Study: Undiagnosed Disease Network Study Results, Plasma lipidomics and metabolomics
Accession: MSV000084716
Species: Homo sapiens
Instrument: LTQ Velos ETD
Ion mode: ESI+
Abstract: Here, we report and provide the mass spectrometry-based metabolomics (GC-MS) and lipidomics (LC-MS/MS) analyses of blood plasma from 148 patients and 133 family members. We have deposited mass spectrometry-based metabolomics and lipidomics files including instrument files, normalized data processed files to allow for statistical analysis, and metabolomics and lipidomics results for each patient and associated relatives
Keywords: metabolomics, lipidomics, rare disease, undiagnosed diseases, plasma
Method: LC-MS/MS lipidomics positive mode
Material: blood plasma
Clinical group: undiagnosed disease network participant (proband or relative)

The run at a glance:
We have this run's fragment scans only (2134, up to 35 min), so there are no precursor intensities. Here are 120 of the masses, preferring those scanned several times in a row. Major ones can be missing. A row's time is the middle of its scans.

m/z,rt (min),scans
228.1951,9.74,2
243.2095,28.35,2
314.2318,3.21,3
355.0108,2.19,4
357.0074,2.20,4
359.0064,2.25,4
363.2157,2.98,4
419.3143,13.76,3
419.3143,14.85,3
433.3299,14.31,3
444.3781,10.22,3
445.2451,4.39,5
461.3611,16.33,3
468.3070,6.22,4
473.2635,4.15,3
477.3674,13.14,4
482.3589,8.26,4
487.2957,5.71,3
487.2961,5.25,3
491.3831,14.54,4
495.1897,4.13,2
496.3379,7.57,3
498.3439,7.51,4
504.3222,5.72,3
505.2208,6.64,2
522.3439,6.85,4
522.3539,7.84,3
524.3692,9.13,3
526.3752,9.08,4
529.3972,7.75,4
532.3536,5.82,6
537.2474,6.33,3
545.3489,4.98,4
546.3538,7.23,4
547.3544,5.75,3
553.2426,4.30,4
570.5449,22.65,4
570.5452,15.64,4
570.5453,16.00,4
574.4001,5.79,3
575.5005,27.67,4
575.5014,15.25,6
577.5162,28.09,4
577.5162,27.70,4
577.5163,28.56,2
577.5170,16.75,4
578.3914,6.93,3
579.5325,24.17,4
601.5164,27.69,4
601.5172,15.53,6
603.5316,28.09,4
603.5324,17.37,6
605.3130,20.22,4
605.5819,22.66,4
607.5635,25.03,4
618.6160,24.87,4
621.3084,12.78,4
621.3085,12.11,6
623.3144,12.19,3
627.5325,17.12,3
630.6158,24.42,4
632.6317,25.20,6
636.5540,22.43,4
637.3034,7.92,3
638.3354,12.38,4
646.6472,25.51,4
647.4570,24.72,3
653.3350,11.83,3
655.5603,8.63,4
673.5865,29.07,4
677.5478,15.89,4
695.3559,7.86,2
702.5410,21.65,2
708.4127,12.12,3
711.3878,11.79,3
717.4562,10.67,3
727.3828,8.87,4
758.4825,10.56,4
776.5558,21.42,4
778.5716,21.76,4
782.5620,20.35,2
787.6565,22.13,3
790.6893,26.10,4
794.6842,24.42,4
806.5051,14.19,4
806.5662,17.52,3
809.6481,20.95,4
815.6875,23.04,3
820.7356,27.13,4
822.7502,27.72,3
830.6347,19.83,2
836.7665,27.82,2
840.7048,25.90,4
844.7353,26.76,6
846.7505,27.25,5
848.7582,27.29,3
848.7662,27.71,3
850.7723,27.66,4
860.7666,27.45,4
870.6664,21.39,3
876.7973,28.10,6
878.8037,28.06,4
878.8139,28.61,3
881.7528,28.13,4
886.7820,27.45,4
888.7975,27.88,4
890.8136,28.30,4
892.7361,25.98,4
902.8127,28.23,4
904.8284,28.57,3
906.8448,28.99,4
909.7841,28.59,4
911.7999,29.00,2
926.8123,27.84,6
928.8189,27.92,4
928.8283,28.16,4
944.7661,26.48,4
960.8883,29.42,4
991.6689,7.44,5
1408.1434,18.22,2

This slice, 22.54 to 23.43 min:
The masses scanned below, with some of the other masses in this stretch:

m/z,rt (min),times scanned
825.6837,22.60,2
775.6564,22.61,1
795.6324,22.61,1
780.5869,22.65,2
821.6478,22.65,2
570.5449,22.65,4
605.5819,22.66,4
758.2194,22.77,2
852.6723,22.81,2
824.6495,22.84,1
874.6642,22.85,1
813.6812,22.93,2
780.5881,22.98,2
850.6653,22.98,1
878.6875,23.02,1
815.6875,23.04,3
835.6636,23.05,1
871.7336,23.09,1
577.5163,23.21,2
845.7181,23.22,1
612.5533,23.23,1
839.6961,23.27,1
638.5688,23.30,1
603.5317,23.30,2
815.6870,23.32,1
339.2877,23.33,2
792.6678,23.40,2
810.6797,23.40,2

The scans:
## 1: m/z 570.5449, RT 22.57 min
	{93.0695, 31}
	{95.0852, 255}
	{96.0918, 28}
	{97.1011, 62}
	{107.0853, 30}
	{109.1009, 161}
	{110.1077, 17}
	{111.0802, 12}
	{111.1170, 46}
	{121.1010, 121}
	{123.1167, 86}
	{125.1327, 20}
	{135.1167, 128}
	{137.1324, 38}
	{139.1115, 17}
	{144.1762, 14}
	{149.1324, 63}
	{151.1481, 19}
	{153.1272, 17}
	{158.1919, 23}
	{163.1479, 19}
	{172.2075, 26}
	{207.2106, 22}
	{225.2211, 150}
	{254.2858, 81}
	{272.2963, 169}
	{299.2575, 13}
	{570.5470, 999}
Tentative composition C35H72NO4+. A better scan would help confirm this. Estimated probability 0.62.
Annotated peaks:
570.5470 = C35H72NO4+ precursor
299.2575 = C18H35O3+
225.2211 = C15H29O+
207.2106 = C15H27+
163.1479 = C12H19+
153.1272 = C10H17O+
151.1481 = C11H19+
149.1324 = C11H17+
139.1115 = C9H15O+
137.1324 = C10H17+
135.1167 = C10H15+
125.1327 = C9H17+
123.1167 = C9H15+
121.1010 = C9H13+
111.1170 = C8H15+
111.0802 = C7H11O+
109.1009 = C8H13+
107.0853 = C8H11+
97.1011 = C7H13+
95.0852 = C7H11+
93.0695 = C7H9+

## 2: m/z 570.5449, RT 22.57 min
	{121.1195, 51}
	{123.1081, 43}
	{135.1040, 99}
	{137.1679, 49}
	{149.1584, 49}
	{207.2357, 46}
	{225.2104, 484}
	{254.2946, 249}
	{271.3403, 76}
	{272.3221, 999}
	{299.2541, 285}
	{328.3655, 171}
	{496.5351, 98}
Tentative composition C35H72NO4+. A better scan would help confirm this.

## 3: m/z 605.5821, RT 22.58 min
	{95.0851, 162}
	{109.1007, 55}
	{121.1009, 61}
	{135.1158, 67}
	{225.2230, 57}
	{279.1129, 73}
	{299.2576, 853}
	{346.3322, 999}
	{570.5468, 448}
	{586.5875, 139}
Mass differences fit H2O + NH3 to 570.5468. Fragments with one fitting formula: 121.1009 C9H13+, 109.1007 C8H13+, 95.0851 C7H11+.

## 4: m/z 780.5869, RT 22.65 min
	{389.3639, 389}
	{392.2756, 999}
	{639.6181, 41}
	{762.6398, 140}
Tentative composition C45H83NO7P+.

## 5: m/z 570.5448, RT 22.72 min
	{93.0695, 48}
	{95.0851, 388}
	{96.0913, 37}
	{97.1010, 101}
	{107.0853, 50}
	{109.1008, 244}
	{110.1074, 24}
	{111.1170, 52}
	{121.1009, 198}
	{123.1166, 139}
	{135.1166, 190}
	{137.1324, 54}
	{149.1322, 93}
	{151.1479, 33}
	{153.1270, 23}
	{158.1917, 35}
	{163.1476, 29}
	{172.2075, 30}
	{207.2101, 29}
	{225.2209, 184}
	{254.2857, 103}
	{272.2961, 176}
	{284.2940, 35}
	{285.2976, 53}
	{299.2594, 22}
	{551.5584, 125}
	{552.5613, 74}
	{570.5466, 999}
Tentative composition C35H72NO4+. A better scan would help confirm this. Estimated probability 0.74.
Annotated peaks:
570.5466 = C35H72NO4+ precursor
284.2940 = C18H38NO+
225.2209 = C15H29O+
207.2101 = C15H27+
163.1476 = C12H19+
153.1270 = C10H17O+
151.1479 = C11H19+
149.1322 = C11H17+
137.1324 = C10H17+
135.1166 = C10H15+
123.1166 = C9H15+
121.1009 = C9H13+
111.1170 = C8H15+
109.1008 = C8H13+
107.0853 = C8H11+
97.1010 = C7H13+
95.0851 = C7H11+
93.0695 = C7H9+

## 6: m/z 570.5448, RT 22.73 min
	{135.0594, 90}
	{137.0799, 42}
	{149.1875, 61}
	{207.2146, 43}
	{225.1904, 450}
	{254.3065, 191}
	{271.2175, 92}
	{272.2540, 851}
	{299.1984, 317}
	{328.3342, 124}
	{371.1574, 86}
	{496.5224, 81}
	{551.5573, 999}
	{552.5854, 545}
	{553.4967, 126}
Tentative composition C35H72NO4+. A better scan would help confirm this. Some main peaks are unassigned, so the spectrum may be mixed.

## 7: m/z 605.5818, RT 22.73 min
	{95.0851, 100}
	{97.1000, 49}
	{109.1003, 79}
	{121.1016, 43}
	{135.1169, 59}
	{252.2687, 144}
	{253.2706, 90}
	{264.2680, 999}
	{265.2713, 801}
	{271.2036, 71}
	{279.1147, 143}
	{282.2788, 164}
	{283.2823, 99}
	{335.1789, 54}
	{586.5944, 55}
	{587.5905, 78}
Fragments with one fitting formula: 135.1169 C10H15+, 109.1003 C8H13+, 95.0851 C7H11+.

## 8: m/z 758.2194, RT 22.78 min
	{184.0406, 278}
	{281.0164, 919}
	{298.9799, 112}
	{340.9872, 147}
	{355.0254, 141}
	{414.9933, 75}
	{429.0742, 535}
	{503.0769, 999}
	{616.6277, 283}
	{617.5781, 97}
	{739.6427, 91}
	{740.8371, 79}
Likely siloxane background ion. A better scan would help confirm this. Estimated probability 0.93.

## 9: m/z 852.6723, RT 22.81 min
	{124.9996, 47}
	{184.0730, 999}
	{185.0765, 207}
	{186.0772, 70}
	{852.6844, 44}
Likely the lipid PC O-42:5 (C50H92NO7P, [M+H]+). The selected precursor is its M+2 isotope peak. Estimated probability 0.76.

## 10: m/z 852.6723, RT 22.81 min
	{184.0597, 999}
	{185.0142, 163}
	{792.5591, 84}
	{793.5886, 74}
A weak lead: PC 42:3, C50H94NO8P, [M+H-H2O]+. The selected precursor is its M+2 isotope peak. Estimated probability 0.57.

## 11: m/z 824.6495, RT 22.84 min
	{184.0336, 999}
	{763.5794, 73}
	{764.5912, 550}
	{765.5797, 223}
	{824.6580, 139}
Tentative composition C48H91NO7P+. Some main peaks are unassigned, so the spectrum may be mixed.

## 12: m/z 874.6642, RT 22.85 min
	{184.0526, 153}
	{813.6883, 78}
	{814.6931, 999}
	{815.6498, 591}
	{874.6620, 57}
Tentative composition C52H93NO7P+. A better scan would help confirm this.

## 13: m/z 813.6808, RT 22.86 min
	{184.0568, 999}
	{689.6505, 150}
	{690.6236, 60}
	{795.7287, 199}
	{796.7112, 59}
Tentative composition C47H94N2O6P+. A better scan would help confirm this. Some main peaks are unassigned, so the spectrum may be mixed.

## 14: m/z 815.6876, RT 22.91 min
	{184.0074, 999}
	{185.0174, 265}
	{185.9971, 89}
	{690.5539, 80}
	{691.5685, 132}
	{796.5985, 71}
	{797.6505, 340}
A weak lead: SM 42:2;O2, C47H93N2O6P, [M+H]+. The selected precursor is its M+2 isotope peak. Estimated probability 0.69.

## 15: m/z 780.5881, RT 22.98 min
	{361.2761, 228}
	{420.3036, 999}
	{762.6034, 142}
Composition C45H83NO7P+; not identified further. A better scan would help confirm this.

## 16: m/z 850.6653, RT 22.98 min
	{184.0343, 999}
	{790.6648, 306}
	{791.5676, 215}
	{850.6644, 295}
Tentative composition C50H93NO7P+. A better scan would help confirm this. Some main peaks are unassigned, so the spectrum may be mixed.

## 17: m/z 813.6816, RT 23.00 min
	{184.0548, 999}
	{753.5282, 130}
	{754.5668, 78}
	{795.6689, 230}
Tentative composition C47H94N2O6P+. A better scan would help confirm this. Some main peaks are unassigned, so the spectrum may be mixed.

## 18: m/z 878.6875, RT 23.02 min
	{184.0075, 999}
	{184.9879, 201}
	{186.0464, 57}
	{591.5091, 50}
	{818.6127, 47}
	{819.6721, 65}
Tentative composition C52H95NO7P+. The selected precursor is its M+2 isotope peak. Estimated probability 0.62.

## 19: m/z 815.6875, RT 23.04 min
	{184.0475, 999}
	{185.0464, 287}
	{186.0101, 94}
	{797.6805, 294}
Tentative composition C47H94N2O6P+. The selected precursor is its M+2 isotope peak.

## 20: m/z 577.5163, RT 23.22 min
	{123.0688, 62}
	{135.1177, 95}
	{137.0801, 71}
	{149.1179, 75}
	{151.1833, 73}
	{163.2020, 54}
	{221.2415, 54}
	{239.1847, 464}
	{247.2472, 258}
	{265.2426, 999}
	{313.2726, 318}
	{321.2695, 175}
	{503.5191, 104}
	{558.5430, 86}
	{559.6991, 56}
Tentative composition C37H69O4+.

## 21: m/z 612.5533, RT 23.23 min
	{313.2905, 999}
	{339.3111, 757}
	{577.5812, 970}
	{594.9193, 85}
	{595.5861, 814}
Composition C37H74NO5+; not identified further. A better scan would help confirm this.

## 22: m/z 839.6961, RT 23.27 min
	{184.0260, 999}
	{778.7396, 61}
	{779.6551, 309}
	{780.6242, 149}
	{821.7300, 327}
Tentative composition C49H96N2O6P+. A better scan would help confirm this.

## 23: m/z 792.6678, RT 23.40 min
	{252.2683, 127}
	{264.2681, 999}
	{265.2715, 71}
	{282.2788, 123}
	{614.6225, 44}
Likely the lipid HexCer 42:2;O2 (C48H91NO8, [M+H-H2O]+). Estimated probability 0.82.
Annotated peaks:
614.6225 = C42H80NO+
282.2788 = C18H36NO+
264.2681 = C18H34N+
252.2683 = C17H34N+

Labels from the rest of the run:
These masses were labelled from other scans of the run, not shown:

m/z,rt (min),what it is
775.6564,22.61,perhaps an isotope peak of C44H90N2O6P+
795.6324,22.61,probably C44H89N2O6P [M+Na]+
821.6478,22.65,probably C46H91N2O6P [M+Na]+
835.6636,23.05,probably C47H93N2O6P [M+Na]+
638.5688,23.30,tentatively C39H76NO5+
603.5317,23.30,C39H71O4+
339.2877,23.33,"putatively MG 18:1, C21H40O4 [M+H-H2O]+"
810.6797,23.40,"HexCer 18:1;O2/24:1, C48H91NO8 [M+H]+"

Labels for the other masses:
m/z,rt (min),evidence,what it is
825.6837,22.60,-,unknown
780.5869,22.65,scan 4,tentatively C45H83NO7P+
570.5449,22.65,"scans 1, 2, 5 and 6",tentatively C35H72NO4+
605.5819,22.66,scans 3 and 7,unknown
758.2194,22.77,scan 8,probably a siloxane background ion
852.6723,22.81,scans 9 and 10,perhaps an isotope peak of C50H93NO7P+
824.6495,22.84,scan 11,tentatively C48H91NO7P+ (the spectrum may be mixed)
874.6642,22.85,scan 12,tentatively C52H93NO7P+
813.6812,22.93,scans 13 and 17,tentatively C47H94N2O6P+ (the spectrum may be mixed)
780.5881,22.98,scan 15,probably C45H83NO7P+
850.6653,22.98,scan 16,tentatively C50H93NO7P+ (the spectrum may be mixed)
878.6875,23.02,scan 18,perhaps an isotope peak of C52H95NO7P+
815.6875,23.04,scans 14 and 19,perhaps an isotope peak of C47H94N2O6P+
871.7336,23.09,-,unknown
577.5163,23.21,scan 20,tentatively C37H69O4+
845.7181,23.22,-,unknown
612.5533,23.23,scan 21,probably C37H74NO5+
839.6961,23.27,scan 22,tentatively C49H96N2O6P+
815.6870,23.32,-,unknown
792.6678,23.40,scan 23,"likely HexCer 42:2;O2, C48H91NO8 [M+H-H2O]+"